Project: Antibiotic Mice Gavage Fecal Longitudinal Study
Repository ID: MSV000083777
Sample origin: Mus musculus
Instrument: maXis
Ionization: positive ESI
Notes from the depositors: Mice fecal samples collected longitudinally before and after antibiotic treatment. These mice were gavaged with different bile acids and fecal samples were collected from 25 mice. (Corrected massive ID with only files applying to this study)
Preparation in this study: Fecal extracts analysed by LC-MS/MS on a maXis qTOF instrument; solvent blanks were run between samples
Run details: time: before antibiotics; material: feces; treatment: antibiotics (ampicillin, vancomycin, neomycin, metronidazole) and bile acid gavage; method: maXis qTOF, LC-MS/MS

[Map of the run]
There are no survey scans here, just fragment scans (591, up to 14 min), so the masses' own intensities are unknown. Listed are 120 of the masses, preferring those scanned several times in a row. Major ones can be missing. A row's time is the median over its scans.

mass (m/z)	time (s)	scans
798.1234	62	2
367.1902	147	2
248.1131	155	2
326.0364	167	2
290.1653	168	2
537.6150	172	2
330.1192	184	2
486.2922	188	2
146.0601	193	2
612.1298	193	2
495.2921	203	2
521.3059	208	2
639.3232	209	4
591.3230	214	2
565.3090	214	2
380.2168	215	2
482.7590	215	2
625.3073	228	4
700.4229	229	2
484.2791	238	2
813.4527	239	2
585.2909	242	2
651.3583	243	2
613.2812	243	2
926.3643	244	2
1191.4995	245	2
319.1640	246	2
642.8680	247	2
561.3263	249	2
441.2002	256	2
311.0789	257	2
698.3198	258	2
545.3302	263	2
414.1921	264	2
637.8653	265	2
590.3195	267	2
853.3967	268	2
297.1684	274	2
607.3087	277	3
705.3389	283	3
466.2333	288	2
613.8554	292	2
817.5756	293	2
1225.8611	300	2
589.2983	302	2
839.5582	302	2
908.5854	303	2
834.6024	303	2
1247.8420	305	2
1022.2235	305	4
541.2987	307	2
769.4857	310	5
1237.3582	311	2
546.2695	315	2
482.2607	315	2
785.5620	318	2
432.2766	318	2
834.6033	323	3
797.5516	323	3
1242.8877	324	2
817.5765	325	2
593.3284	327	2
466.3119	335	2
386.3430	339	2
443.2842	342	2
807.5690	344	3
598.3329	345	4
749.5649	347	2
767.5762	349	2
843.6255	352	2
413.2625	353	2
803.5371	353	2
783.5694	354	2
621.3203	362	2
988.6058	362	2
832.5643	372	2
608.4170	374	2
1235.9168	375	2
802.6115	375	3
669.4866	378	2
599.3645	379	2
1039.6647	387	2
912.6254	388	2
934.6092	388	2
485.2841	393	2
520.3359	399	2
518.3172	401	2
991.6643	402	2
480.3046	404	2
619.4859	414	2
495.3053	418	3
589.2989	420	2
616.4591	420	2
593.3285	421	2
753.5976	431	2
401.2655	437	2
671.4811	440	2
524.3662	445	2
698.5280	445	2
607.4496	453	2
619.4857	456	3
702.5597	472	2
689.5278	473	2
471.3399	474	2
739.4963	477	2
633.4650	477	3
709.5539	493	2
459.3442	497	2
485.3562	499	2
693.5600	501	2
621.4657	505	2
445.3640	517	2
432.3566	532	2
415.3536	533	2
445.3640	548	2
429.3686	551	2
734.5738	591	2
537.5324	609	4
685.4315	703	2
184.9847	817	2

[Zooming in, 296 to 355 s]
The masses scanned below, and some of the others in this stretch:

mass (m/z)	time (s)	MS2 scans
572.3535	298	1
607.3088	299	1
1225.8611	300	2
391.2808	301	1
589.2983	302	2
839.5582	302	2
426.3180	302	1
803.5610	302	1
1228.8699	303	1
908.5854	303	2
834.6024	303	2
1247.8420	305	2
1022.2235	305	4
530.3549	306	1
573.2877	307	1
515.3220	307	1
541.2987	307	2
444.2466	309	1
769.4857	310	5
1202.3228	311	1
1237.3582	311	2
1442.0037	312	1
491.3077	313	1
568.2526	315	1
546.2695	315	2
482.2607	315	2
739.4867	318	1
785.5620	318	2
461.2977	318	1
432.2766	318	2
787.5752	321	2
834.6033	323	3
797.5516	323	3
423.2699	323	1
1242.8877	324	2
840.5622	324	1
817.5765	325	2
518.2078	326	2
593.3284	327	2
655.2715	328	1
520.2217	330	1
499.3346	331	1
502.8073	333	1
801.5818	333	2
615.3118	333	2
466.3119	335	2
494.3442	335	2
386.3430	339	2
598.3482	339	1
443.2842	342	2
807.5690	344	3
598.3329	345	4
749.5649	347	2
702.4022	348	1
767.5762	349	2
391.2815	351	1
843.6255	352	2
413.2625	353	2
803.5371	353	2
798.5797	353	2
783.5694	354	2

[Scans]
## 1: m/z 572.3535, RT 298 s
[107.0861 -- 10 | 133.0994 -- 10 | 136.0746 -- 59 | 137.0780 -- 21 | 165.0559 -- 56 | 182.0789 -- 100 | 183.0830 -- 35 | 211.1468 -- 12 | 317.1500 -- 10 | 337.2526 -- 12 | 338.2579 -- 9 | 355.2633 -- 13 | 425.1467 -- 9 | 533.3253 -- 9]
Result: The ion is C33H50NO7+. (p = 0.97). Likely class: Steroids and steroid derivatives.
Possible structures for C33H49NO7 [M+H]+ (probability):
Tyr-CA, CC(CCC(=O)NC(Cc1ccc(O)cc1)C(=O)O)C1CCC2C3C(O)CC4CC(O)CCC4(C)C3CC(O)C12C: 0.08
Tyr-aMCA, CC(CCC(=O)NC(Cc1ccc(O)cc1)C(=O)O)C1CCC2C3C(O)C(O)C4CC(O)CCC4(C)C3CCC12C (in silico): 0.04
other: 0.88
Peak assignments:
107.0861: C8H11+
133.0994: C10H13+
136.0746: C8H10NO+
165.0559: C9H9O3+
211.1468: C16H19+
337.2526: C24H33O+
355.2633: C24H35O2+

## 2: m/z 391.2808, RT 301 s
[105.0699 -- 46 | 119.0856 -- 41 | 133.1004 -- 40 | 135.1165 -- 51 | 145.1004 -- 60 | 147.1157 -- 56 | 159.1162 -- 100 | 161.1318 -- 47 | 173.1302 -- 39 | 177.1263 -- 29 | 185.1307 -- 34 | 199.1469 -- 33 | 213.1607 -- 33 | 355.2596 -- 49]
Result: The ion is C24H39O4+. (p = 1.00). Likely class: Steroids and steroid derivatives.
Peak assignments:
105.0699: C8H9+
119.0856: C9H11+
133.1004: C10H13+
135.1165: C10H15+
145.1004: C11H13+
147.1157: C11H15+
159.1162: C12H15+
161.1318: C12H17+
177.1263: C12H17O+
185.1307: C14H17+
199.1469: C15H19+
355.2596: C24H35O2+ (loss of 2 H2O)

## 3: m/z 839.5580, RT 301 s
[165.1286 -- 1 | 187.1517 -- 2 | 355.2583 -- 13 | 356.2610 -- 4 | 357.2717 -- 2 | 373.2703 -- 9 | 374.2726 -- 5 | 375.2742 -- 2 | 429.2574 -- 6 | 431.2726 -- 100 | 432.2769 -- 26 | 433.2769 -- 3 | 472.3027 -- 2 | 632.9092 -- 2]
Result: The ion is C48H80NaO10+. (p = 1.00). Likely class: Steroids and steroid derivatives.
Peak assignments:
355.2583: C22H36NaO2+

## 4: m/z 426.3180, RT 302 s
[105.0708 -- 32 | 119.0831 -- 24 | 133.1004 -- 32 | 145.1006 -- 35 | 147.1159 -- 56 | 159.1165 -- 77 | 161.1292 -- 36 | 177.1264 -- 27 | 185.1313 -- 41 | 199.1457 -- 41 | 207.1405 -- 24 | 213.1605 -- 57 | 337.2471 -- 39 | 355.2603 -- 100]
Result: [M+NH4]+ of C24H40O5; best candidate, uncertain: Muricholic acid, CC(CCC(=O)O)C1CCC2C3C(O)C(O)C4CC(O)CCC4(C)C3CCC12C. (p = 0.68). Likely class: Steroids and steroid derivatives.
Possible structures for C24H40O5 [M+NH4]+ (probability):
Muricholic acid, CC(CCC(=O)O)C1CCC2C3C(O)C(O)C4CC(O)CCC4(C)C3CCC12C: 0.68
CC(CCC(=O)O)C1CCC2C3C(O)CC4CC(O)CCC4(C)C3C(O)CC12C: 0.05
other: 0.27
Peak assignments:
105.0708: C8H9+
133.1004: C10H13+
145.1006: C11H13+
147.1159: C11H15+
159.1165: C12H15+
177.1264: C12H17O+
185.1313: C14H17+
355.2603: C24H35O2+

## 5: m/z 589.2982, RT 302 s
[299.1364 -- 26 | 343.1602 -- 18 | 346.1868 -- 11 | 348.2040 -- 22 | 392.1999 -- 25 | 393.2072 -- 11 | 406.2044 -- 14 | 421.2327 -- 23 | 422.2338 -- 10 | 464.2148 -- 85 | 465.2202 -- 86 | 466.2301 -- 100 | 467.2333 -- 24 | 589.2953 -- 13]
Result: C33H41N4O6+; most likely C33H40N4O6 as [M+H]+. No structure assigned. (p = 0.93). Likely class: Tetrapyrroles and derivatives.
Possible structures for C33H40N4O6 [M+H]+ (probability):
CC=C1C(=CC2=NC(=Cc3[nH]c(CC4NC(=O)C(CC)=C4C)c(C)c3CCC(=O)O)C(CCC(=O)O)=C2C)NC(=O)C1C (in silico): 0.12
other: 0.88
Peak assignments:
343.1602: C14H23N4O6+
464.2148: C26H30N3O5+
465.2202: C30H29N2O3+
466.2301: C26H32N3O5+
589.2953: precursor

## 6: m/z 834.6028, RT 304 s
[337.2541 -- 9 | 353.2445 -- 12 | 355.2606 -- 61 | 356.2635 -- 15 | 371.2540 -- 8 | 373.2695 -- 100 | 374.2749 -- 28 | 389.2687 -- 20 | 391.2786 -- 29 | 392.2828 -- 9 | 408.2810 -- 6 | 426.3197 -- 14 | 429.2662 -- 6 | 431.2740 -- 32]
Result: Elutes with scan 4, and the two masses fit one molecule, C24H40O5, as [M+NH4]+ there and [2M+NH4]+ here. [2M+NH4]+ of C24H40O5; best candidate, uncertain: Muricholic acid, CC(CCC(=O)O)C1CCC2C3C(O)C(O)C4CC(O)CCC4(C)C3CCC12C. This ion alone may not settle the call. (p = 0.68).
Peak assignments:
337.2541: C24H33O+
353.2445: C24H33O2+
355.2606: C24H35O2+
371.2540: C24H35O3+
373.2695: C24H37O3+
389.2687: C24H37O4+
426.3197: C24H44NO5+
431.2740: C33H35+

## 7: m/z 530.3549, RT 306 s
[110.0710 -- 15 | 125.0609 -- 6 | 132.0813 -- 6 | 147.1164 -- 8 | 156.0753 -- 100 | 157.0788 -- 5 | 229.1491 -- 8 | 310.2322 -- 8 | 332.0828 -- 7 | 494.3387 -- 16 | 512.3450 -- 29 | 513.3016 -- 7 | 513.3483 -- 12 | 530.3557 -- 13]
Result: [M+H]+ of C30H47N3O5; probably His-CDCA, CC(CCC(=O)NC(Cc1cnc[nH]1)C(=O)O)C1CCC2C3C(O)CC4CC(O)CCC4(C)C3CCC12C or a near isomer. (p = 0.84). Likely class: Steroids and steroid derivatives.
Possible structures for C30H47N3O5 [M+H]+ (probability):
His-CDCA, CC(CCC(=O)NC(Cc1cnc[nH]1)C(=O)O)C1CCC2C3C(O)CC4CC(O)CCC4(C)C3CCC12C: 0.20
His-DCA, CC(CCC(=O)NC(Cc1cnc[nH]1)C(=O)O)C1CCC2C3CCC4CC(O)CCC4(C)C3CC(O)C12C: 0.06
other: 0.74
Peak assignments:
110.0710: C5H8N3+
125.0609: C7H9O2+
132.0813: C9H10N+
147.1164: C11H15+
156.0753: C6H10N3O2+
310.2322: C13H32N3O5+
494.3387: C30H44N3O3+ (loss of 2 H2O)
512.3450: C30H46N3O4+ (loss of H2O)
530.3557: precursor

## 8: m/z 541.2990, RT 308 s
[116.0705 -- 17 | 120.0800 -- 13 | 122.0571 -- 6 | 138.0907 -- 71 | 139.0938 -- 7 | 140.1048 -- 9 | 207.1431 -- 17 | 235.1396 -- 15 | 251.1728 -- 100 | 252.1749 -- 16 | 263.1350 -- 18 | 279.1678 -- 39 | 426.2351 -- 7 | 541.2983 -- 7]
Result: C29H41N4O6+; most likely C29H40N4O6 as [M+H]+. No structure assigned. (p = 0.71).
Peak assignments:
116.0705: C5H10NO2+
120.0800: C8H10N+
138.0907: C8H12NO+
207.1431: C7H19N4O3+
235.1396: C8H19N4O4+
263.1350: C9H19N4O5+
426.2351: C24H32N3O4+
541.2983: precursor

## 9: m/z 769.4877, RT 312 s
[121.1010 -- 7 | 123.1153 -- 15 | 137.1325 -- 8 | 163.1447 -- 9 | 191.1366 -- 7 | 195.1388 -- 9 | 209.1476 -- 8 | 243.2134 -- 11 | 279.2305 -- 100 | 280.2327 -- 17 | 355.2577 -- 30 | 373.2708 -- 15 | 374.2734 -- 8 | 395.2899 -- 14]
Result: Fragments with one fitting formula: 137.1325 C10H17+.

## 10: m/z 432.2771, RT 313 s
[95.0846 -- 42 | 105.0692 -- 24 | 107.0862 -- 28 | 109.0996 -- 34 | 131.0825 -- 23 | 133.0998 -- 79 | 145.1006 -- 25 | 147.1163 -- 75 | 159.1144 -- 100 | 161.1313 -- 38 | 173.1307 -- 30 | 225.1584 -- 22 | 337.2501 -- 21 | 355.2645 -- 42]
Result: Fragments with one fitting formula: 107.0862 C8H11+.

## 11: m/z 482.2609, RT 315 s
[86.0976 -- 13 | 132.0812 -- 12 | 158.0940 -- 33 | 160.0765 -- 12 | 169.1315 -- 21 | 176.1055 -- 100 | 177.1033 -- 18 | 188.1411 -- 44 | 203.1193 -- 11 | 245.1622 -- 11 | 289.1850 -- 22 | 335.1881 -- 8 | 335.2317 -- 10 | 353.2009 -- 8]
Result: Fragments with one fitting formula: 132.0812 C9H10N+, 86.0976 C5H12N+.

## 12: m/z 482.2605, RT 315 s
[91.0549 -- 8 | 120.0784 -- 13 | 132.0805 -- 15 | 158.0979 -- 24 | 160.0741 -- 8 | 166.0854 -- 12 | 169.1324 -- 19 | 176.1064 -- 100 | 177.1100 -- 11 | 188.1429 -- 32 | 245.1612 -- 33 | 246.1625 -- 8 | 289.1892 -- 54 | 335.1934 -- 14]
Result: Fragments with one fitting formula: 91.0549 C7H7+.

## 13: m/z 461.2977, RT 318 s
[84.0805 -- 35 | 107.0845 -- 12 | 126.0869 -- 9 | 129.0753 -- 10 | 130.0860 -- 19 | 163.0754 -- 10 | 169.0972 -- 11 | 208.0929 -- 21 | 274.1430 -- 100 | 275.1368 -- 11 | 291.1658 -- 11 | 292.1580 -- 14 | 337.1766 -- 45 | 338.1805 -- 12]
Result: Fragments with one fitting formula: 84.0805 C5H10N+. Commonly read as 84.0805 (lysine or pipecolate immonium), though other structures fit.

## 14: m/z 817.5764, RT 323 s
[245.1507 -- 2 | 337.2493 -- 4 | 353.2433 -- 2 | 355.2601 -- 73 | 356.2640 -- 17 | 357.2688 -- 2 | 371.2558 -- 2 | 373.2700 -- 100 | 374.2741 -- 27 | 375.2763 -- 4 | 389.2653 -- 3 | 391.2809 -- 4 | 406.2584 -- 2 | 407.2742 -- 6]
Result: The ion is C48H81O10+. (p = 1.00). Likely class: Steroids and steroid derivatives.
Peak assignments:
355.2601: C24H35O2+
373.2700: C24H37O3+
391.2809: C24H39O4+
407.2742: C31H35+

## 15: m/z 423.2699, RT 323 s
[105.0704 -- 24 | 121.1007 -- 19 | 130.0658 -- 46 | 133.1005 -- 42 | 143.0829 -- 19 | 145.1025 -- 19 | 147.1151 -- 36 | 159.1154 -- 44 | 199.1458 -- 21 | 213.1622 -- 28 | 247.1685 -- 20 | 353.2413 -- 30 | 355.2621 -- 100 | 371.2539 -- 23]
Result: Ion formula probably C24H39O6+. (p = 0.80).
Peak assignments:
105.0704: C8H9+
121.1007: C9H13+
133.1005: C10H13+
145.1025: C11H13+
147.1151: C11H15+
159.1154: C12H15+
199.1458: C15H19+
213.1622: C16H21+
247.1685: C16H23O2+

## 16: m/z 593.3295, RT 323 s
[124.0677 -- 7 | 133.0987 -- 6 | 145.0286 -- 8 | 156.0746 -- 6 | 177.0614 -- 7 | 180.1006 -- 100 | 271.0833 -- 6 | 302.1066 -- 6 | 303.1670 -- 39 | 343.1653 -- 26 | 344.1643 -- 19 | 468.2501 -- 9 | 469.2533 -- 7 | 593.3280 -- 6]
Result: C33H45N4O6+; most likely C33H44N4O6 as [M+H]+. No structure assigned. (p = 0.89). Likely class: Tetrapyrroles and derivatives.
Possible structures for C33H44N4O6 [M+H]+ (probability):
Urobilinogen, CCC1=C(C)C(Cc2[nH]c(Cc3[nH]c(CC4NC(=O)C(C)=C4CC)c(C)c3CCC(=O)O)c(CCC(=O)O)c2C)NC1=O: 0.47
CCC1=C(C)C(Cc2[nH]c(Cc3[nH]c(C=C4NC(=O)C(C)C4CC)c(C)c3CCC(=O)O)c(CCC(=O)O)c2C)NC1=O: 0.05
CCC1=C(C)C(Cc2[nH]c(Cc3[nH]c(CC4NC(=O)C(CC)=C4C)c(C)c3CCC(=O)O)c(CCC(=O)O)c2C)NC1=O: 0.04
other: 0.44
Peak assignments:
145.0286: C9H5O2+
177.0614: C4H9N4O4+
180.1006: C10H14NO2+
271.0833: C13H11N4O3+
344.1643: C23H22NO2+
469.2533: C28H37O6+
593.3280: precursor

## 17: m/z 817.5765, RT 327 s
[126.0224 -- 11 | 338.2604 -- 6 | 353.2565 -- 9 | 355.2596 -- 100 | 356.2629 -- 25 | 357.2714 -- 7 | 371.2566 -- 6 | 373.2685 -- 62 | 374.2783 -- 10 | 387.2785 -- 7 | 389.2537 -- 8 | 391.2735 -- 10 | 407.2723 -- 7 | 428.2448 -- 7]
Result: The ion is C48H81O10+. Some main peaks are unassigned, so the spectrum may be mixed.

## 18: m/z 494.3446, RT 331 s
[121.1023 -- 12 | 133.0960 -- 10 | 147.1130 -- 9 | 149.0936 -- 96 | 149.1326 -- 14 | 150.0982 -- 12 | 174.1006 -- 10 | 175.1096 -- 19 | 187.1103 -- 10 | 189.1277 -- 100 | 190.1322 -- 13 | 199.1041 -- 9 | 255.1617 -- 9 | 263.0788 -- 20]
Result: Ion formula probably C28H48NO6+. This scan alone may not settle the call.

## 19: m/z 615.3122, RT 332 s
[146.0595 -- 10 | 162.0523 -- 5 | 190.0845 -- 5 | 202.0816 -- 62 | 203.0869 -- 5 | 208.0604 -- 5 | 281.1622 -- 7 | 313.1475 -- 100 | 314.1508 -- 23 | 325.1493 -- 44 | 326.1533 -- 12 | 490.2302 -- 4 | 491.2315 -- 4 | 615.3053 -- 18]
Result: [M+Na]+ of C33H44N4O6, probably Urobilinogen, CCC1=C(C)C(Cc2[nH]c(Cc3[nH]c(CC4NC(=O)C(C)=C4CC)c(C)c3CCC(=O)O)c(CCC(=O)O)c2C)NC1=O. (p = 0.71). Likely class: Tetrapyrroles and derivatives.
Possible structures for C33H44N4O6 [M+Na]+ (probability):
Urobilinogen, CCC1=C(C)C(Cc2[nH]c(Cc3[nH]c(CC4NC(=O)C(C)=C4CC)c(C)c3CCC(=O)O)c(CCC(=O)O)c2C)NC1=O: 0.71
CCC1=C(C)C(Cc2[nH]c(Cc3[nH]c(CC4NC(=O)C(CC)=C4C)c(C)c3CCC(=O)O)c(CCC(=O)O)c2C)NC1=O: 0.08
other: 0.21
Peak assignments:
146.0595: C9H8NO+
208.0604: C10H10NO4+

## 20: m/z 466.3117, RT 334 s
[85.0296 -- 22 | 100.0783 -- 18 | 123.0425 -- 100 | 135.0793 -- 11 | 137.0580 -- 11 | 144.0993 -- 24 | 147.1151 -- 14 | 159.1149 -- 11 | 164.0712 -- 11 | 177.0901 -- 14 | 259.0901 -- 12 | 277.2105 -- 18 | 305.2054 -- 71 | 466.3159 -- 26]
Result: Ion formula probably C26H44NO6+. This scan alone may not settle the call. (p = 0.69).
Peak assignments:
85.0296: C4H5O2+
123.0425: C7H7O2+
135.0793: C9H11O+
137.0580: C8H9O2+
147.1151: C11H15+
159.1149: C12H15+
164.0712: C9H10NO2+
177.0901: C11H13O2+
466.3159: precursor

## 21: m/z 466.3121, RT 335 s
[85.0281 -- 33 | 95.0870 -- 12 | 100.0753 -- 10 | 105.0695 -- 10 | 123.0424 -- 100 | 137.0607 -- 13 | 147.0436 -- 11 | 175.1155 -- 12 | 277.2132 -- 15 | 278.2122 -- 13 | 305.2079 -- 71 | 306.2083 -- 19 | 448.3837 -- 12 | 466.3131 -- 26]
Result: Ion formula probably C26H44NO6+. (p = 0.71).
Peak assignments:
85.0281: C4H5O2+
95.0870: C7H11+
100.0753: C5H10NO+
105.0695: C8H9+
123.0424: C7H7O2+
137.0607: C8H9O2+
147.0436: C9H7O2+
277.2132: C18H29O2+
278.2122: C17H28NO2+
305.2079: C19H29O3+
306.2083: C18H28NO3+
466.3131: precursor

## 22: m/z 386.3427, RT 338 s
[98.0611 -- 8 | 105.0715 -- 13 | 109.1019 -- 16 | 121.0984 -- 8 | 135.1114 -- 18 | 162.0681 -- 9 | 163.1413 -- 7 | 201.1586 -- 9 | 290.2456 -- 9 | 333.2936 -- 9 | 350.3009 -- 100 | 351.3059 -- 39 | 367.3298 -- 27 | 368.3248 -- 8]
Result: Fragments with one fitting formula: 135.1114 C5H15N2O2+, 109.1019 C8H13+, 98.0611 C5H8NO+. Tentative formulas, best first: C23H48NOS+, score 0.12.

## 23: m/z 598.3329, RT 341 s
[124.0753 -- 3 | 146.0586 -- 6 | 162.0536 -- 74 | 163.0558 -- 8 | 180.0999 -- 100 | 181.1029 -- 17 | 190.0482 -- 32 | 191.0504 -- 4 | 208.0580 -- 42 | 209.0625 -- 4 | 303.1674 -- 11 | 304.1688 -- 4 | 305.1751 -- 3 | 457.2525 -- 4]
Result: Tentative formulas, best first: C27H53NO11P+, score 0.14.

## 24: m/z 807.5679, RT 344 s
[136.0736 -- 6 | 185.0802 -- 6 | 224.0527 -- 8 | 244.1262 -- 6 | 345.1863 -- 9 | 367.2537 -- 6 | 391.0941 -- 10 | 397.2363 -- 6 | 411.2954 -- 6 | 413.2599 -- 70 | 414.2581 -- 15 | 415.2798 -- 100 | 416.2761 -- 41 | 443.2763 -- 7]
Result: Ion formula probably C48H80NaO8+. This scan alone may not settle the call. (p = 0.88).
Peak assignments:
185.0802: C9H13O4+
411.2954: C20H43O8+

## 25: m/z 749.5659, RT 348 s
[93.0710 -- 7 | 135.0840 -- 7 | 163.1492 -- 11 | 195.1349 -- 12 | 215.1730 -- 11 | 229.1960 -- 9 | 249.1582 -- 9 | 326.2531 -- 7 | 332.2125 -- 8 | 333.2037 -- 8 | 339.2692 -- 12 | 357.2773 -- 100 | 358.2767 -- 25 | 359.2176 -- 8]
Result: Ion formula probably C48H77O6+. This ion alone may not settle the call. (p = 0.88).
Peak assignments:
93.0710: C7H9+
163.1492: C12H19+
229.1960: C17H25+
333.2037: C20H29O4+
339.2692: C24H35O+
357.2773: C24H37O2+
359.2176: C22H31O4+

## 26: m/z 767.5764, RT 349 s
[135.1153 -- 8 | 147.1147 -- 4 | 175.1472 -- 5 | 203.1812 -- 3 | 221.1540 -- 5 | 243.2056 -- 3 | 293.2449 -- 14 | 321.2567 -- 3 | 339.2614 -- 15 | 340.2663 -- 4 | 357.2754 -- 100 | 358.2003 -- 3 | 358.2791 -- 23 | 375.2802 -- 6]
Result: C48H79O7+; most likely C48H78O7 as [M+H]+. No structure assigned. (p = 0.86). Likely class: Steroids and steroid derivatives.
Possible structures for C48H78O7 [M+H]+ (probability):
CC(CCC(=O)OC1CCC2(C)C(C1)CC(O)C1C2CCC2(C)C(C(C)CCC(=O)O)CCC12)C1CCC2C3C(O)CC4CC(O)CCC4(C)C3CCC12C: 0.12
CC(CCC(=O)OC1CCC2(C)C(CCC3C2CC(O)C2(C)C(C(C)CCC(=O)O)CCC32)C1)C1CCC2C3CCC4CC(O)CCC4(C)C3CC(O)C12C: 0.08
CC(CCC(=O)O)C1CCC2C3C(O)CC4CC(OC(=O)CCC(C)C5CCC6C7CCC8CC(O)CCC8(C)C7CC(O)C56C)CCC4(C)C3CCC12C: 0.03
CC(CCC(=O)OC1CCC2(C)C(C1)CC(O)C1C2CCC2(C)C(C(C)CCC(=O)O)CCC12)C1CCC2C3CC(O)C4CC(O)CCC4(C)C3CCC12C: 0.03
CC(CCC(=O)OC1CC2CC(O)CCC2(C)C2CCC3(C)C(C(C)CCC(=O)O)CCC3C12)C1CCC2C3C(O)CC4CC(O)CCC4(C)C3CCC12C: 0.03
other: 0.71
Peak assignments:
135.1153: C10H15+
175.1472: C13H19+
221.1540: C14H21O2+
293.2449: C19H33O2+
357.2754: C24H37O2+

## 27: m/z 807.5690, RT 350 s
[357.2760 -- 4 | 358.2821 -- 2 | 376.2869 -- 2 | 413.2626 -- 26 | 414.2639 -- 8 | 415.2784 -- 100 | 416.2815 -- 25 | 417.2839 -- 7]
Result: The ion is C48H80NaO8+. (p = 1.00).
Peak assignments:
413.2626: C24H38NaO4+
415.2784: C24H40NaO4+

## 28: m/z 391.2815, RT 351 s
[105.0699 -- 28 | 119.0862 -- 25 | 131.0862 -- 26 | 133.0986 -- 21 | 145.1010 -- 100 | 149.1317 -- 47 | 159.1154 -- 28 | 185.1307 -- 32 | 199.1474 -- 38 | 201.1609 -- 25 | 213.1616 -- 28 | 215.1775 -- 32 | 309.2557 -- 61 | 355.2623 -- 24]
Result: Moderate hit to 12-Ketolithocholic acid, CC(CCC(=O)O)C1CCC2C3CCC4CC(O)CCC4(C)C3CC(=O)C12C; C24H38O4 as [M+H]+. The formula is firmer than the structure. Belongs to Lipids and lipid-like molecules / Steroids and steroid derivatives.
Peak assignments:
105.0699: C8H9+
119.0862: C9H11+
131.0862: C10H11+
145.1010: C11H13+
149.1317: C11H17+
159.1154: C12H15+
185.1307: C14H17+
199.1474: C15H19+
213.1616: C16H21+
215.1775: C16H23+
309.2557: C23H33+
355.2623: C24H35O2+ (loss of 2 H2O)

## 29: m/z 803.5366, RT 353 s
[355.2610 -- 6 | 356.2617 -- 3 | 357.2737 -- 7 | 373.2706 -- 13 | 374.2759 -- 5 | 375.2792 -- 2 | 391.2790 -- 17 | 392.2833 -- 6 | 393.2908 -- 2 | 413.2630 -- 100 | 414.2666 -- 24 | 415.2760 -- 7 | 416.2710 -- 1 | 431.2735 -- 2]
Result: Elutes with scan 28, and the two masses fit one molecule, C24H38O4, as [M+H]+ there and [2M+Na]+ here. So this ion is probably C48H76NaO8+.
Peak assignments:
357.2737: C22H38NaO2+
391.2790: C22H40NaO4+
413.2630: C24H38NaO4+

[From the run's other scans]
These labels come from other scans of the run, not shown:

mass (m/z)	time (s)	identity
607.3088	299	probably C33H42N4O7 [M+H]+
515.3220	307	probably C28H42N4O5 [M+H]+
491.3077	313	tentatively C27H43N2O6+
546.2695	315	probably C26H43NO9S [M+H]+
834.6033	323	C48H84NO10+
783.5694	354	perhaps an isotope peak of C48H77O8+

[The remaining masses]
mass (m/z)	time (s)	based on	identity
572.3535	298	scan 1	C33H50NO7+
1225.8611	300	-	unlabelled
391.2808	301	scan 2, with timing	probably [M+H-H2O]+ of the molecule that gives 426.3180 (tentatively Muricholic acid)
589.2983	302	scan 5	probably C33H40N4O6 [M+H]+
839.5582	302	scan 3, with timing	probably [2M+Na]+ of the molecule that gives 426.3180 (tentatively Muricholic acid)
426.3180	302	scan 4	tentatively Muricholic acid, C24H40O5 [M+NH4]+
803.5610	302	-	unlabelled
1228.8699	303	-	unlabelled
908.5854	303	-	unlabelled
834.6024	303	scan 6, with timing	probably [2M+NH4]+ of the molecule that gives 426.3180 (tentatively Muricholic acid)
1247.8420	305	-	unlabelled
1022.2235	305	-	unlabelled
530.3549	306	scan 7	likely His-CDCA or an isomer, C30H47N3O5 [M+H]+
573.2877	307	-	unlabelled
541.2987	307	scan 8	probably C29H40N4O6 [M+H]+
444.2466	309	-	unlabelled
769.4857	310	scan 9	unlabelled
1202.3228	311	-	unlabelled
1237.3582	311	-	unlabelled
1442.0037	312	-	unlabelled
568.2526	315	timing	probably [M+Na]+ of the molecule that gives 546.2695 (C26H43NO9S)
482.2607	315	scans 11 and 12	unlabelled
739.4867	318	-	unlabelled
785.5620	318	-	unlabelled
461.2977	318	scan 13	unlabelled
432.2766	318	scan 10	unlabelled
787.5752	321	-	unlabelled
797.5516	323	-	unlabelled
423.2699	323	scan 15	tentatively C24H39O6+
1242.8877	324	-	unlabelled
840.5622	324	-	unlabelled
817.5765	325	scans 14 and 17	C48H81O10+
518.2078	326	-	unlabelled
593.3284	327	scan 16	probably C33H44N4O6 [M+H]+
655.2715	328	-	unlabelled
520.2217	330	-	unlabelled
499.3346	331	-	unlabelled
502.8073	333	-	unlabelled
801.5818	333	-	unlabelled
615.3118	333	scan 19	likely Urobilinogen, C33H44N4O6 [M+Na]+
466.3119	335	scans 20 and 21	tentatively C26H44NO6+
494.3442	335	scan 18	tentatively C28H48NO6+
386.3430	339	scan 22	unlabelled
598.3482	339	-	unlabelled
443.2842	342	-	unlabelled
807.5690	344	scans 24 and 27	tentatively C48H80NaO8+
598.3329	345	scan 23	unlabelled
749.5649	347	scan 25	tentatively C48H77O6+
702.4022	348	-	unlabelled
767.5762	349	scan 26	probably C48H78O7 [M+H]+
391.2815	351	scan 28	tentatively 12-Ketolithocholic acid or an isomer, C24H38O4 [M+H]+
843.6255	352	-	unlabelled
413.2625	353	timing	probably [M+Na]+ of the molecule that gives 391.2815 (tentatively 12-Ketolithocholic acid or an isomer)
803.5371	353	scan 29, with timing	probably [2M+Na]+ of the molecule that gives 391.2815 (tentatively 12-Ketolithocholic acid or an isomer)
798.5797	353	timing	probably [2M+NH4]+ of the molecule that gives 391.2815 (tentatively 12-Ketolithocholic acid or an isomer)

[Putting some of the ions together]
- At 302 s, 4 masses probably come from one molecule, tentatively Muricholic acid (C24H40O5): 426.3180 [M+NH4]+, 391.2808 [M+H-H2O]+, 839.5582 [2M+Na]+ and 834.6024 [2M+NH4]+.
- At 315 s, 2 masses probably come from one molecule, C26H43NO9S: 546.2695 [M+H]+ and 568.2526 [M+Na]+.
- At 351 s, 4 masses probably come from one molecule, tentatively 12-Ketolithocholic acid or an isomer (C24H38O4): 391.2815 [M+H]+, 413.2625 [M+Na]+, 803.5371 [2M+Na]+ and 798.5797 [2M+NH4]+.